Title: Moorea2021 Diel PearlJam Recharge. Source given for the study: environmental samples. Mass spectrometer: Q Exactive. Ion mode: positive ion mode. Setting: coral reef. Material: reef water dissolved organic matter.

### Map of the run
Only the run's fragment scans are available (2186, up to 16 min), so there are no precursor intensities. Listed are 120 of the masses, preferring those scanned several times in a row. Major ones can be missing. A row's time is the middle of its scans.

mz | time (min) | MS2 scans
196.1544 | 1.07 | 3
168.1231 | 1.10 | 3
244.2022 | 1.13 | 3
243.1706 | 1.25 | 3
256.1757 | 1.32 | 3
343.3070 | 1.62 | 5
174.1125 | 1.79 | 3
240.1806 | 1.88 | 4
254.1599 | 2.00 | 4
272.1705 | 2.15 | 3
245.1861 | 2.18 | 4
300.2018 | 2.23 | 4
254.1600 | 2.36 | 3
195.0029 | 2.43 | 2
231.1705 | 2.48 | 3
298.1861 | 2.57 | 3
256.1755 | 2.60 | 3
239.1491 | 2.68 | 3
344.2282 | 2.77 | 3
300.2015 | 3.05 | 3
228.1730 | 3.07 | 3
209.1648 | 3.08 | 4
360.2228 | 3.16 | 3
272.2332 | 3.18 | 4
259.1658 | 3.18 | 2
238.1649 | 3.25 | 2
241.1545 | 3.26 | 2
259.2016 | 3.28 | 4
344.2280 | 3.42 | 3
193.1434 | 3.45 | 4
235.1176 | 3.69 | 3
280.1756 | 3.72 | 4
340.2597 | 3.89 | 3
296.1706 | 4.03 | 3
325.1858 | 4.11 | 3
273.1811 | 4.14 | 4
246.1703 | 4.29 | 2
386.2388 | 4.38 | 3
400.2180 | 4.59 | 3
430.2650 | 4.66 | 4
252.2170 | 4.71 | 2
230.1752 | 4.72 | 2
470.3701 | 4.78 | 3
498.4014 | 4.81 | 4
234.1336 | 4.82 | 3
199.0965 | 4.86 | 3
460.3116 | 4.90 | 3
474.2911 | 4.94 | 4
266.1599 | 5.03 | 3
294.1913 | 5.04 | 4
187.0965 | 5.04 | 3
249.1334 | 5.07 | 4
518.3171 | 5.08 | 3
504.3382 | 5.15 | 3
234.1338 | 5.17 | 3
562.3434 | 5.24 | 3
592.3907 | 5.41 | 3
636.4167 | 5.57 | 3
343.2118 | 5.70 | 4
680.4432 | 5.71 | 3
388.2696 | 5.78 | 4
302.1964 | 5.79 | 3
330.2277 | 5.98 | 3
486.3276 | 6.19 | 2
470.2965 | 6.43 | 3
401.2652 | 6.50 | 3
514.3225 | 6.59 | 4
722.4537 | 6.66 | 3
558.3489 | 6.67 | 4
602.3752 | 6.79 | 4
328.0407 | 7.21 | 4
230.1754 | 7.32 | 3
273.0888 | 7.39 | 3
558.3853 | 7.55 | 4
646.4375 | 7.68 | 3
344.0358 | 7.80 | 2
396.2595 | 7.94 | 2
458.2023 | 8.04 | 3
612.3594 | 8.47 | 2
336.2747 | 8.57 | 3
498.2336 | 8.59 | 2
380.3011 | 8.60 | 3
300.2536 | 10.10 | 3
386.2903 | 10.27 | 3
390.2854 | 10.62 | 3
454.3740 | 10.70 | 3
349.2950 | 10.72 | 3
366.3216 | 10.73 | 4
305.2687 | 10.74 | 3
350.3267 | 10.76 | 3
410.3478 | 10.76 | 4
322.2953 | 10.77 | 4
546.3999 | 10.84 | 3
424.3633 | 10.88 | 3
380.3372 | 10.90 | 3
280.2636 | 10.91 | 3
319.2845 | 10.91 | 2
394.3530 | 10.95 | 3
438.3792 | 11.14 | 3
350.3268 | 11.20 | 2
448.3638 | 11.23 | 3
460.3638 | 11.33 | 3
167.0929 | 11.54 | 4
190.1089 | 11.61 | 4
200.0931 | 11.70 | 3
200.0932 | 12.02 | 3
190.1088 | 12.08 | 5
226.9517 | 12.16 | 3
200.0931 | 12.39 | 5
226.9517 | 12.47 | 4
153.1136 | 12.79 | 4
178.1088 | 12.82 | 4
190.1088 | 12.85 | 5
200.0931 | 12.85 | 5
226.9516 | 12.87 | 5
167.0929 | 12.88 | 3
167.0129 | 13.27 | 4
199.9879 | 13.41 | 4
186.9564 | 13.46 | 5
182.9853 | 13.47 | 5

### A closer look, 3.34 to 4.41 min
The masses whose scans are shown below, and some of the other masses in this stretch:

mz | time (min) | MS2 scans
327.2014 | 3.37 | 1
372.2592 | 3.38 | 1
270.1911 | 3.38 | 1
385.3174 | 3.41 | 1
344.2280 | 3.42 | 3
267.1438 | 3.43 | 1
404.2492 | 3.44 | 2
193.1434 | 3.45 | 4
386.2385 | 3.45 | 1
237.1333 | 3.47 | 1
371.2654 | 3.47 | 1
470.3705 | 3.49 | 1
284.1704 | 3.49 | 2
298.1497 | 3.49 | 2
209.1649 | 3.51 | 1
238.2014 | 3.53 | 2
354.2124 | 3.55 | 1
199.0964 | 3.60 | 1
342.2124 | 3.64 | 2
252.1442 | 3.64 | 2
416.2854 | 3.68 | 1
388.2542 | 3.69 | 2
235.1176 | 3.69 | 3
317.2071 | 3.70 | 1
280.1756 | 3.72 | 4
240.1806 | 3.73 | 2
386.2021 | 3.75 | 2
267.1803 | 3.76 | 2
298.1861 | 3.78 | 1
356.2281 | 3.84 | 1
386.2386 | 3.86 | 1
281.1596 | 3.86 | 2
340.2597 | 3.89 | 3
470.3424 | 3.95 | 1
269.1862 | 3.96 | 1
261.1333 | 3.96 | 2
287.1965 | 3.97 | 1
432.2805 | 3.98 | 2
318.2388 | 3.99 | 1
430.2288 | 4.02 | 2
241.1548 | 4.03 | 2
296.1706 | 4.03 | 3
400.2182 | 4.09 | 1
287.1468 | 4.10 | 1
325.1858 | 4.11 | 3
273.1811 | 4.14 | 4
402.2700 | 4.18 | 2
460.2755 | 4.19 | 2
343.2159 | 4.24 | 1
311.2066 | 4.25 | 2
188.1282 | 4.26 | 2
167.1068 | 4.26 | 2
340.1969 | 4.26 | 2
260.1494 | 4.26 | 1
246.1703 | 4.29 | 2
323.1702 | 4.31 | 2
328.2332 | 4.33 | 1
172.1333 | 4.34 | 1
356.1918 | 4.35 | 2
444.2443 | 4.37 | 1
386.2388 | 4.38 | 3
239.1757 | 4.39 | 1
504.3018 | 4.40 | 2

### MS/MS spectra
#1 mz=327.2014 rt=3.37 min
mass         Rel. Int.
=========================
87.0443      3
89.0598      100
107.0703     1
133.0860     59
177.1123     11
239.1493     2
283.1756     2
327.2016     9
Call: The ion is C14H31O8+. Estimated probability 1.00. Class: Organooxygen compounds.
Assigned peaks:
327.2016 C14H31O8+ (precursor)
177.1123 C8H17O4+ loss of C6H14O4
133.0860 C6H13O3+ loss of C8H18O5
89.0598 C4H9O2+

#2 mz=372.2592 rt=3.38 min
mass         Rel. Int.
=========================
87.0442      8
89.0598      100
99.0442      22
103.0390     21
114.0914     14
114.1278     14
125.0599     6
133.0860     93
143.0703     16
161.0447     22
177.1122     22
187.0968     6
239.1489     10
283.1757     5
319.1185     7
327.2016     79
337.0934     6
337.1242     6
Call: Ion C16H38NO8+, likely [M+NH4]+ of C16H34O8; structure open. Estimated probability 0.92. Class: Organooxygen compounds.
Possible structures for C16H34O8 [M+NH4]+ (probability):
20% CCOCCOCCOCCOCCOCCOCCOCCO
80% something else
Assigned peaks:
327.2016 C14H31O8+ loss of C2H7N
283.1757 C12H27O7+ loss of C4H11NO
239.1489 C10H23O6+ loss of C6H15NO2
187.0968 C9H15O4+
177.1122 C8H17O4+
161.0447 C6H9O5+
143.0703 C7H11O3+
133.0860 C6H13O3+
125.0599 C7H9O2+
103.0390 C4H7O3+
99.0442 C5H7O2+
89.0598 C4H9O2+
87.0442 C4H7O2+

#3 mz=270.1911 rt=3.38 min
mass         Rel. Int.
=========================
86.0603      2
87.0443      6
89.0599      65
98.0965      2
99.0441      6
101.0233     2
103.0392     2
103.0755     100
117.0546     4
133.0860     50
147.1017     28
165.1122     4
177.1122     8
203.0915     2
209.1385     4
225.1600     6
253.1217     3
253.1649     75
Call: C11H24O6, seen as [M+NH4]+; assigned to 2,5,8,11,14-Pentaoxahexadecan-16-ol, COCCOCCOCCOCCOCCO. Estimated probability 0.95. Class: Organooxygen compounds.
Possible structures for C11H24O6 [M+NH4]+ (probability):
95% 2,5,8,11,14-Pentaoxahexadecan-16-ol, COCCOCCOCCOCCOCCO
5% something else
Assigned peaks:
253.1649 C11H25O6+ loss of NH3
177.1122 C8H17O4+
147.1017 C7H15O3+
133.0860 C6H13O3+
103.0755 C5H11O2+
99.0441 C5H7O2+
89.0599 C4H9O2+
87.0443 C4H7O2+

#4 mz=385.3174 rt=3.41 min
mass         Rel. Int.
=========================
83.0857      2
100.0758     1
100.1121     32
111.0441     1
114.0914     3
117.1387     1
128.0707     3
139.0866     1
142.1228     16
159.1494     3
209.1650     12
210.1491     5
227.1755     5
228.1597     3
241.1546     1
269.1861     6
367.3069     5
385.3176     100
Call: Ion C20H41N4O3+, likely [M+H]+ of C20H40N4O3; structure open. Estimated probability 0.99. Class: Carboxylic acids and derivatives.
Possible structures for C20H40N4O3 [M+H]+ (probability):
19% CC(=O)NCCCCCCNC(=O)CCCCC(=O)NCCCCCCN (in silico)
81% something else
Assigned peaks:
385.3176 C20H41N4O3+ (precursor)
367.3069 C20H39N4O2+ loss of H2O
269.1861 C14H25N2O3+ loss of C6H16N2
228.1597 C12H22NO3+ loss of C8H19N3
227.1755 C12H23N2O2+ loss of C8H18N2O
210.1491 C12H20NO2+ loss of C8H21N3O
209.1650 C12H21N2O+ loss of C8H20N2O2
159.1494 C8H19N2O+
142.1228 C8H16NO+
128.0707 C6H10NO2+
117.1387 C6H17N2+
114.0914 C6H12NO+
100.1121 C6H14N+
83.0857 C6H11+

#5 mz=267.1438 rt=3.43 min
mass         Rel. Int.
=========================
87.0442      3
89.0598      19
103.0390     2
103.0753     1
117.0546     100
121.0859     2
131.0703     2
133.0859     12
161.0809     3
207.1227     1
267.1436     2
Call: The ion is C11H23O7+. Estimated probability 1.00. Class: Carboxylic acids and derivatives.
Assigned peaks:
267.1436 C11H23O7+ (precursor)
133.0859 C6H13O3+ loss of C5H10O4
117.0546 C5H9O3+ loss of C6H14O4
89.0598 C4H9O2+ loss of C7H14O5

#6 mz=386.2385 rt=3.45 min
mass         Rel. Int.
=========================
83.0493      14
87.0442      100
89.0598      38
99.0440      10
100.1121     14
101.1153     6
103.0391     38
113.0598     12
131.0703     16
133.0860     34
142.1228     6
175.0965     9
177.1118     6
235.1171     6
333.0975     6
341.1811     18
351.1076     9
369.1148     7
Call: Ion C16H36NO9+, likely [M+NH4]+ of C16H32O9; structure open. Estimated probability 0.93.
Possible structures for C16H32O9 [M+NH4]+ (probability):
15% CCOC(=O)COCCOCCOCCOCCOCCOCCO
85% something else
Assigned peaks:
341.1811 C14H29O9+ loss of C2H7N
177.1118 C8H17O4+
175.0965 C8H15O4+
133.0860 C6H13O3+
131.0703 C6H11O3+
113.0598 C6H9O2+
103.0391 C4H7O3+
99.0440 C5H7O2+
89.0598 C4H9O2+
87.0442 C4H7O2+
83.0493 C5H7O+

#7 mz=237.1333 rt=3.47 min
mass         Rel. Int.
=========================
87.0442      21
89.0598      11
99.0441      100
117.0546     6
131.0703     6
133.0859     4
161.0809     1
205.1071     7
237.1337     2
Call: The ion is C10H21O6+. Estimated probability 1.00. Class: Carboxylic acids and derivatives.
Assigned peaks:
237.1337 C10H21O6+ (precursor)
205.1071 C9H17O5+ loss of CH4O
133.0859 C6H13O3+ loss of C4H8O3
131.0703 C6H11O3+ loss of C4H10O3
117.0546 C5H9O3+ loss of C5H12O3
99.0441 C5H7O2+
89.0598 C4H9O2+ loss of C6H12O4
87.0442 C4H7O2+ loss of C6H14O4

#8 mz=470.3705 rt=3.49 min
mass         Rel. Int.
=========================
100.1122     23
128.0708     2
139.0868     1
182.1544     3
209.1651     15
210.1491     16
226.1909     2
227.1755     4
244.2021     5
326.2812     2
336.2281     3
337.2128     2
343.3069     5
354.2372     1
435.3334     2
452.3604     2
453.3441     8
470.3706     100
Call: Ion C24H48N5O4+, likely [M+H]+ of C24H47N5O4; structure open. Estimated probability 0.99.
Assigned peaks:
470.3706 C24H48N5O4+ (precursor)
453.3441 C24H45N4O4+ loss of NH3
452.3604 C24H46N5O3+ loss of H2O
435.3334 C24H43N4O3+ loss of H2O + NH3
343.3069 C18H39N4O2+ loss of C6H9NO2
326.2812 C18H36N3O2+ loss of C6H12N2O2
244.2021 C12H26N3O2+
227.1755 C12H23N2O2+
226.1909 C12H24N3O+
210.1491 C12H20NO2+
209.1651 C12H21N2O+
182.1544 C11H20NO+
139.0868 C7H11N2O+
128.0708 C6H10NO2+
100.1122 C6H14N+

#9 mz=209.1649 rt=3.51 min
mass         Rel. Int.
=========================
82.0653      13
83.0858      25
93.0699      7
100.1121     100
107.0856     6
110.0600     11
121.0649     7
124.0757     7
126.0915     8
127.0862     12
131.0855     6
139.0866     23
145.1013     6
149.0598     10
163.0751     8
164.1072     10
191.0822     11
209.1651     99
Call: The ion is C12H21N2O+. Estimated probability 0.91.
Assigned peaks:
209.1651 C12H21N2O+ (precursor)
164.1072 C10H14NO+ loss of C2H7N
145.1013 C11H13+
139.0866 C7H11N2O+ loss of C5H10
131.0855 C10H11+
127.0862 C6H11N2O+ loss of C6H10
126.0915 C7H12NO+ loss of C5H9N
124.0757 C7H10NO+ loss of C5H11N
121.0649 C8H9O+ loss of C4H12N2
110.0600 C6H8NO+ loss of C6H13N
107.0856 C8H11+ loss of C4H10N2O
100.1121 C6H14N+ loss of C6H7NO
93.0699 C7H9+ loss of C5H12N2O
83.0858 C6H11+ loss of C6H10N2O
82.0653 C5H8N+ loss of C7H13NO

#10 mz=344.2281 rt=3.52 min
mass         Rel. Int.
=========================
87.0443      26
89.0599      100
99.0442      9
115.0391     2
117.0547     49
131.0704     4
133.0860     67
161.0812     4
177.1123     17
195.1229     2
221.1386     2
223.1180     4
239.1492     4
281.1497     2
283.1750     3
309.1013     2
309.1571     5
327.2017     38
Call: C14H30O8, seen as [M+NH4]+; assigned to heptaethylene glycol, OCCOCCOCCOCCOCCOCCOCCO. Estimated probability 0.92. Class: Organooxygen compounds.
Possible structures for C14H30O8 [M+NH4]+ (probability):
92% heptaethylene glycol, OCCOCCOCCOCCOCCOCCOCCO
8% something else
Assigned peaks:
327.2017 C14H31O8+ loss of NH3
177.1123 C8H17O4+
133.0860 C6H13O3+
131.0704 C6H11O3+
117.0547 C5H9O3+
99.0442 C5H7O2+
89.0599 C4H9O2+
87.0443 C4H7O2+

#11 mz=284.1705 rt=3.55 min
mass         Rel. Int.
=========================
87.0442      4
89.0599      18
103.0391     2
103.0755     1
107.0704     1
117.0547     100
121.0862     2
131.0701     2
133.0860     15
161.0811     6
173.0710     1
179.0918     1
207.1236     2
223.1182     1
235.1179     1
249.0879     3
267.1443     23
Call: [M+NH4]+ of C11H22O7; best candidate, uncertain: COC(=O)COCCOCCOCCOCCO. Estimated probability 0.69. Class: Carboxylic acids and derivatives.
Possible structures for C11H22O7 [M+NH4]+ (probability):
69% COC(=O)COCCOCCOCCOCCO
31% something else
Assigned peaks:
267.1443 C11H23O7+ loss of NH3
133.0860 C6H13O3+ loss of C5H13NO4
117.0547 C5H9O3+
89.0599 C4H9O2+ loss of C7H17NO5

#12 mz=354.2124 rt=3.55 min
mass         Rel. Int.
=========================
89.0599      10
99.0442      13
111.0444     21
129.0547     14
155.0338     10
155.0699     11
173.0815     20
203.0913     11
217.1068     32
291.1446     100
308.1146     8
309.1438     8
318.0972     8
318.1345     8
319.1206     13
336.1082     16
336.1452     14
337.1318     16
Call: Ion C15H32NO8+, likely [M+NH4]+ of C15H28O8; structure open. Estimated probability 0.95.
Assigned peaks:
291.1446 C13H23O7+
173.0815 C8H13O4+
155.0699 C8H11O3+
155.0338 C7H7O4+
129.0547 C6H9O3+
111.0444 C6H7O2+
99.0442 C5H7O2+
89.0599 C4H9O2+

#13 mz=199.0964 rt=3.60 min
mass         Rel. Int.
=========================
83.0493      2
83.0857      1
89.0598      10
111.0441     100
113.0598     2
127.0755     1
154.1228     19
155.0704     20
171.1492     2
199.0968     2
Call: The ion is C10H15O4+. Estimated probability 0.99.
Assigned peaks:
199.0968 C10H15O4+ (precursor)
155.0704 C8H11O3+ loss of C2H4O
111.0441 C6H7O2+ loss of C4H8O2
89.0598 C4H9O2+ loss of C6H6O2

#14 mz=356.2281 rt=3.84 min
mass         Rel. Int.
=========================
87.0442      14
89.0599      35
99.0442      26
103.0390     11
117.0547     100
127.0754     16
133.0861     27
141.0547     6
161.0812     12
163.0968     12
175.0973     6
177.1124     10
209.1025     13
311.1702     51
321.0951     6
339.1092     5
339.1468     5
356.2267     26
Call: Ion C15H34NO8+, likely [M+NH4]+ of C15H30O8; structure open. Estimated probability 0.93.
Assigned peaks:
356.2267 C15H34NO8+ (precursor)
311.1702 C13H27O8+ loss of C2H7N
209.1025 C8H17O6+ loss of C7H17NO2
177.1124 C8H17O4+ loss of C7H17NO4
175.0973 C8H15O4+
163.0968 C7H15O4+ loss of C8H19NO4
161.0812 C7H13O4+
141.0547 C7H9O3+
133.0861 C6H13O3+
127.0754 C7H11O2+
117.0547 C5H9O3+
103.0390 C4H7O3+
99.0442 C5H7O2+
89.0599 C4H9O2+
87.0442 C4H7O2+

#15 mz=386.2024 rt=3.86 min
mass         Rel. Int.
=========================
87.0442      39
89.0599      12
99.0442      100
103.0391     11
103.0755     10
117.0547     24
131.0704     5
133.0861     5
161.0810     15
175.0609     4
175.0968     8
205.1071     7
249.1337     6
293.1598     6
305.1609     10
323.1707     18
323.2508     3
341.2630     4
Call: Ion C15H32NO10+, likely [M+NH4]+ of C15H28O10; structure open. Estimated probability 0.94. Class: Carboxylic acids and derivatives.
Assigned peaks:
323.1707 C14H27O8+ loss of CH5NO2
305.1609 C14H25O7+
293.1598 C13H25O7+ loss of C2H7NO3
249.1337 C11H21O6+ loss of C4H11NO4
205.1071 C9H17O5+ loss of C6H15NO5
175.0968 C8H15O4+
175.0609 C7H11O5+
161.0810 C7H13O4+
133.0861 C6H13O3+
131.0704 C6H11O3+
117.0547 C5H9O3+
103.0755 C5H11O2+
103.0391 C4H7O3+
99.0442 C5H7O2+
89.0599 C4H9O2+
87.0442 C4H7O2+

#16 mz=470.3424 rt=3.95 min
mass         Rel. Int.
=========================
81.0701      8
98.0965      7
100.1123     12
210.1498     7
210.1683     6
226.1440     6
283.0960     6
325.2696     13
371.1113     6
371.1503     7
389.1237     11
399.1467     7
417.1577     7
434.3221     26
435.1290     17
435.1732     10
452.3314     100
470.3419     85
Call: The ion is C24H45N4O5+. What was isolated is the M+1 isotope of that ion.

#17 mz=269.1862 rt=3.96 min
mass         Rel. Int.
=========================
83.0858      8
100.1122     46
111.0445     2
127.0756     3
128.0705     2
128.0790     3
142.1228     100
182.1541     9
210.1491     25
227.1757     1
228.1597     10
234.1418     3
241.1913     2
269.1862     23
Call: Tentative composition C14H25N2O3+. Estimated probability 0.75.
Assigned peaks:
269.1862 C14H25N2O3+ (precursor)
228.1597 C12H22NO3+ loss of C2H3N
210.1491 C12H20NO2+ loss of C2H5NO
182.1541 C11H20NO+ loss of C3H5NO2
142.1228 C8H16NO+ loss of C6H9NO2
100.1122 C6H14N+ loss of C8H11NO3
83.0858 C6H11+ loss of C8H14N2O3

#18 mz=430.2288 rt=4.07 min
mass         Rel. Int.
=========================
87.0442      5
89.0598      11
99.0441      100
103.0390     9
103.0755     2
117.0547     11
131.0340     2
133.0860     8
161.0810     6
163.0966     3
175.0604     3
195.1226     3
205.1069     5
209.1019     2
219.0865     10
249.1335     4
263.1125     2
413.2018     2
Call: Ion C17H36NO11+, likely [M+NH4]+ of C17H32O11; structure open. Estimated probability 0.87.
Assigned peaks:
219.0865 C9H15O6+
205.1069 C9H17O5+
161.0810 C7H13O4+
133.0860 C6H13O3+
117.0547 C5H9O3+
103.0390 C4H7O3+
99.0441 C5H7O2+
89.0598 C4H9O2+
87.0442 C4H7O2+

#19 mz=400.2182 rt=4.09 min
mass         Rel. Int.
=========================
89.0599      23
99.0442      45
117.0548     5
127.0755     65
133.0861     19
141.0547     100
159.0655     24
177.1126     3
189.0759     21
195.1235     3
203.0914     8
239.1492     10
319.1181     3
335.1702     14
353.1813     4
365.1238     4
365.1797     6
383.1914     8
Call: Tentative composition C16H34NO10+. Estimated probability 0.54.
Possible structures for C16H30O10 [M+NH4]+ (probability):
18% beta-Glcp3,6Me2-(1->4)-Rhap2,3-Me2, COCC1OC(OC2C(C)OC(O)C(OC)C2OC)C(O)C(OC)C1O
12% COCC1OC(OC)C(OC)C(O)C1OC1OC(C)C(OC)C(O)C1O
8% COCC1OC(OC2C(CO)OC(O)C(OC)C2OC)C(OC)C1OC
62% something else
Assigned peaks:
383.1914 C16H31O10+ loss of NH3
365.1797 C16H29O9+ loss of H2O + NH3
335.1702 C15H27O8+
239.1492 C10H23O6+ loss of C6H11NO4
203.0914 C9H15O5+
189.0759 C8H13O5+
159.0655 C7H11O4+
141.0547 C7H9O3+
133.0861 C6H13O3+
127.0755 C7H11O2+
117.0548 C5H9O3+
99.0442 C5H7O2+
89.0599 C4H9O2+

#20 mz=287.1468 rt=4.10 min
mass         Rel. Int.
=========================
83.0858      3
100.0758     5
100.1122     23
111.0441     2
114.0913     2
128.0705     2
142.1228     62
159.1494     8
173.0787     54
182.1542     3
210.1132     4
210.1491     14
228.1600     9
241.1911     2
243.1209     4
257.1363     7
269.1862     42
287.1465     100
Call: Losses from the precursor: CH2O to 257.1363. Low-mass fragments fit 142.1228 C8H16NO+, 100.1122 C6H14N+, 100.0758 C5H10NO+, 83.0858 C6H11+.

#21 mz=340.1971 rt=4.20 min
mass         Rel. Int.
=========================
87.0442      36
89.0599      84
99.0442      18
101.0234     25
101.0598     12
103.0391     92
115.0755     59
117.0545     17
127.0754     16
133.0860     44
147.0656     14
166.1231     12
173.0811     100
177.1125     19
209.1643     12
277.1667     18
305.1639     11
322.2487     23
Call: Ion C14H30NO8+, likely [M+NH4]+ of C14H26O8; structure open. Estimated probability 0.97.
Assigned peaks:
177.1125 C8H17O4+ loss of C6H13NO4
173.0811 C8H13O4+
166.1231 C10H16NO+
147.0656 C6H11O4+ loss of C8H19NO4
133.0860 C6H13O3+
127.0754 C7H11O2+
117.0545 C5H9O3+
115.0755 C6H11O2+
103.0391 C4H7O3+
101.0598 C5H9O2+
101.0234 C4H5O3+
99.0442 C5H7O2+
89.0599 C4H9O2+
87.0442 C4H7O2+

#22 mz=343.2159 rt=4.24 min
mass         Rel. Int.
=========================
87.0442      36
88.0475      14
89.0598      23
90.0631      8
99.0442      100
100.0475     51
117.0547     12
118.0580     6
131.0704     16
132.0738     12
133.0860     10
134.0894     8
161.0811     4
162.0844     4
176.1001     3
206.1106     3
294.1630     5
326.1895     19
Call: Ion C14H32NO8+, likely [M+NH4]+ of C14H28O8; structure open. What was isolated is the M+1 isotope of that ion. Estimated probability 0.75.

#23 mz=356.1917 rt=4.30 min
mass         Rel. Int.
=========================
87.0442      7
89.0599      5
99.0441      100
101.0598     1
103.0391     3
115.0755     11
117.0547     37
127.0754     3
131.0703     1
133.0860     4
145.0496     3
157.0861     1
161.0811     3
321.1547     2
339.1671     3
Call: Ion C14H30NO9+, likely [M+NH4]+ of C14H26O9; structure open. Estimated probability 0.92.
Possible structures for C14H26O9 [M+NH4]+ (probability):
46% O=C(O)CCOCCOCCOCCOCCOCCC(=O)O
54% something else
Assigned peaks:
117.0547 C5H9O3+
115.0755 C6H11O2+
99.0441 C5H7O2+
89.0599 C4H9O2+
87.0442 C4H7O2+

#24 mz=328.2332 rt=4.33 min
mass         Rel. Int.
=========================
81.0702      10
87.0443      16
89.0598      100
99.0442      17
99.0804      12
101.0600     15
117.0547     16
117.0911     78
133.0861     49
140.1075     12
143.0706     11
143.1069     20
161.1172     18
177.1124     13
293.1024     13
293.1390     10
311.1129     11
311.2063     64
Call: [M+NH4]+ of C14H30O7; best candidate, uncertain: CCOCCOCCOCCOCCOCCOCCO. Estimated probability 0.68. Class: Organooxygen compounds.
Possible structures for C14H30O7 [M+NH4]+ (probability):
68% CCOCCOCCOCCOCCOCCOCCO
32% something else
Assigned peaks:
311.2063 C14H31O7+ loss of NH3
177.1124 C8H17O4+
161.1172 C8H17O3+
143.1069 C8H15O2+
143.0706 C7H11O3+
133.0861 C6H13O3+
117.0911 C6H13O2+
117.0547 C5H9O3+
101.0600 C5H9O2+
99.0804 C6H11O+
99.0442 C5H7O2+
89.0598 C4H9O2+
87.0443 C4H7O2+
81.0702 C6H9+

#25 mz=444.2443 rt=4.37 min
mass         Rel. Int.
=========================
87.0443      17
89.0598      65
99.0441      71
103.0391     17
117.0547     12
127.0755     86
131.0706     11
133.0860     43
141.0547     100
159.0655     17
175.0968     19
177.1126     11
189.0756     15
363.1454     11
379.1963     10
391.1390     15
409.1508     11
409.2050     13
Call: Tentative composition C18H38NO11+. Estimated probability 0.59.
Possible structures for C18H34O11 [M+NH4]+ (probability):
18% O=C(O)CCOCCOCCOCCOCCOCCOCCOCCC(=O)O
12% COCC1OC(OC2C(CO)OC(O)C(OC)C2OC)C(OC)C(OC)C1OC
8% COCC(OC)C1OC(OC2C(CO)OC(O)C(OC)C2OC)C(OC)C1OC
6% COCC1OC(COC)(OC2OC(CO)C(O)C(OC)C2OC)C(OC)C1OC
4% COCC1OC(OC2C(COC)OC(O)C(OC)C2OC)C(OC)C(OC)C1O
52% something else
Assigned peaks:
379.1963 C17H31O9+
189.0756 C8H13O5+
177.1126 C8H17O4+
175.0968 C8H15O4+
159.0655 C7H11O4+
141.0547 C7H9O3+
133.0860 C6H13O3+
131.0706 C6H11O3+
127.0755 C7H11O2+
117.0547 C5H9O3+
103.0391 C4H7O3+
99.0441 C5H7O2+
89.0598 C4H9O2+
87.0443 C4H7O2+

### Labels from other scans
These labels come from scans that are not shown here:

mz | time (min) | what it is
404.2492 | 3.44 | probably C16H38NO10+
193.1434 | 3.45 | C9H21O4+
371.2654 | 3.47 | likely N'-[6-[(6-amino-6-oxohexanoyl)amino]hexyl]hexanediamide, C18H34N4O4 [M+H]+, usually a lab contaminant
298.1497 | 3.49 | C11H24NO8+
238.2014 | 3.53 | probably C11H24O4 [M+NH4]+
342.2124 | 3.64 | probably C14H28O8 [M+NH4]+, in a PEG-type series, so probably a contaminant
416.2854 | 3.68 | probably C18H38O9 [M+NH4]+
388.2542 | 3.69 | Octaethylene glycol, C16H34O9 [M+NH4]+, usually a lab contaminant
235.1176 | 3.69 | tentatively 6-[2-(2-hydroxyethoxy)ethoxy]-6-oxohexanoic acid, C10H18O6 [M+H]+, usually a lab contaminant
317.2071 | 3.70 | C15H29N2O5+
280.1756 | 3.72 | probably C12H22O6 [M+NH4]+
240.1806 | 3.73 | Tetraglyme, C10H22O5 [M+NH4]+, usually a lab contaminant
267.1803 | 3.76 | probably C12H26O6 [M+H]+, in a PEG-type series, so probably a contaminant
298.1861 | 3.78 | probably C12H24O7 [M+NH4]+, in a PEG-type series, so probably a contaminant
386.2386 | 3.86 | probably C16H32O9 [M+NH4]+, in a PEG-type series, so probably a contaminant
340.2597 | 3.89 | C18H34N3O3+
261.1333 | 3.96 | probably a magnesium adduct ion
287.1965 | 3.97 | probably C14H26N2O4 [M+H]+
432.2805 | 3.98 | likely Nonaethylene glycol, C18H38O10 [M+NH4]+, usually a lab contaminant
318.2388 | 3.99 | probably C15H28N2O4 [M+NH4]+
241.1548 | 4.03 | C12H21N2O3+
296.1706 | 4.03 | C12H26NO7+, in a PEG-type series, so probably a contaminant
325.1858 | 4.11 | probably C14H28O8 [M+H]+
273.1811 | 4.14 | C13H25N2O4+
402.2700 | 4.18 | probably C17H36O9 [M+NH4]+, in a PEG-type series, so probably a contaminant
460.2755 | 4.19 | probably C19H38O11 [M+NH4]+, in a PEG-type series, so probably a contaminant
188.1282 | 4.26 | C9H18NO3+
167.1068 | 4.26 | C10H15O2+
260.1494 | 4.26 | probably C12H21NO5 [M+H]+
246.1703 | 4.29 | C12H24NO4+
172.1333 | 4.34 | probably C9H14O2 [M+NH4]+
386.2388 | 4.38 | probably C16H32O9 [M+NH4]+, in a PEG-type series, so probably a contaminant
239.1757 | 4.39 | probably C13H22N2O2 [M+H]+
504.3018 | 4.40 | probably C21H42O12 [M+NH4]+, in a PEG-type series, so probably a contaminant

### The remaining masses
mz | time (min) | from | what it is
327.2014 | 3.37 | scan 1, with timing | probably [M+H]+ of the molecule that gives 344.2280 (heptaethylene glycol), usually a lab contaminant
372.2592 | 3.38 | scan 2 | probably C16H34O8 [M+NH4]+
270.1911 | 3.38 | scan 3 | 2,5,8,11,14-Pentaoxahexadecan-16-ol, C11H24O6 [M+NH4]+, usually a lab contaminant
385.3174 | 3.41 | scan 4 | probably C20H40N4O3 [M+H]+
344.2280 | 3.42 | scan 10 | heptaethylene glycol, C14H30O8 [M+NH4]+, usually a lab contaminant
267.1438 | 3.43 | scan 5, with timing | probably [M+H]+ of the molecule that gives 284.1704 (tentatively COC(=O)COCCOCCOCCOCCO), usually a lab contaminant
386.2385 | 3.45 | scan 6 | probably C16H32O9 [M+NH4]+, in a PEG-type series, so probably a contaminant
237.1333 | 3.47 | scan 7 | C10H21O6+
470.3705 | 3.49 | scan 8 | probably C24H47N5O4 [M+H]+
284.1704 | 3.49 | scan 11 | tentatively COC(=O)COCCOCCOCCOCCO, C11H22O7 [M+NH4]+, usually a lab contaminant
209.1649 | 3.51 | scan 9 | C12H21N2O+
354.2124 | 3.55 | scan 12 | probably C15H28O8 [M+NH4]+
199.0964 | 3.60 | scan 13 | C10H15O4+
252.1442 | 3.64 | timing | probably [M+NH4]+ of the molecule that gives 235.1176 (C10H18O6), usually a lab contaminant
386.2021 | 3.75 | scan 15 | probably C15H28O10 [M+NH4]+
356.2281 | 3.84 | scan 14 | probably C15H30O8 [M+NH4]+
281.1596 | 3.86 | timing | probably [M+H]+ of the molecule that gives 298.1861 (C12H24O7), in a PEG-type series, so probably a contaminant
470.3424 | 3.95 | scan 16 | perhaps an isotope peak of C24H45N4O5+
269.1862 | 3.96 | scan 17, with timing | probably [M+H-H2O]+ of the molecule that gives 287.1965 (C14H26N2O4)
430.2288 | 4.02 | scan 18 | probably C17H32O11 [M+NH4]+
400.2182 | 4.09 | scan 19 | tentatively C16H34NO10+, in a PEG-type series, so probably a contaminant
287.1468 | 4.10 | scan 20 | not assigned
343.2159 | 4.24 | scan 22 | perhaps an isotope peak of C14H32NO8+
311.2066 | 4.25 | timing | probably [M+H]+ of the molecule that gives 328.2332 (tentatively CCOCCOCCOCCOCCOCCOCCO), usually a lab contaminant
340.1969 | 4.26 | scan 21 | probably C14H26O8 [M+NH4]+, in a PEG-type series, so probably a contaminant
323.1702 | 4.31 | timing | probably [M+H]+ of the molecule that gives 340.1969 (C14H26O8), in a PEG-type series, so probably a contaminant
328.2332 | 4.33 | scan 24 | tentatively CCOCCOCCOCCOCCOCCOCCO, C14H30O7 [M+NH4]+, usually a lab contaminant
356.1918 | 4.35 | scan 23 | probably C14H26O9 [M+NH4]+, in a PEG-type series, so probably a contaminant
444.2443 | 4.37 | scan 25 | tentatively C18H38NO11+, in a PEG-type series, so probably a contaminant

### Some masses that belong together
- At 3.42 min, 2 masses probably come from one molecule, heptaethylene glycol (C14H30O8), usually a lab contaminant: 344.2280 [M+NH4]+ and 327.2014 [M+H]+.
- At 3.49 min, 2 masses probably come from one molecule, tentatively COC(=O)COCCOCCOCCOCCO (C11H22O7), usually a lab contaminant: 284.1704 [M+NH4]+ and 267.1438 [M+H]+.
- At 3.69 min, 2 masses probably come from one molecule, tentatively 6-[2-(2-hydroxyethoxy)ethoxy]-6-oxohexanoic acid (C10H18O6), usually a lab contaminant: 235.1176 [M+H]+ and 252.1442 [M+NH4]+.
- At 3.78 min, 2 masses probably come from one molecule, C12H24O7, in a PEG-type series, so probably a contaminant: 298.1861 [M+NH4]+ and 281.1596 [M+H]+.
- At 3.97 min, 2 masses probably come from one molecule, C14H26N2O4: 287.1965 [M+H]+ and 269.1862 [M+H-H2O]+.
- At 4.26 min, 2 masses probably come from one molecule, C14H26O8, in a PEG-type series, so probably a contaminant: 340.1969 [M+NH4]+ and 323.1702 [M+H]+.
- At 4.33 min, 2 masses probably come from one molecule, tentatively CCOCCOCCOCCOCCOCCOCCO (C14H30O7), usually a lab contaminant: 328.2332 [M+NH4]+ and 311.2066 [M+H]+.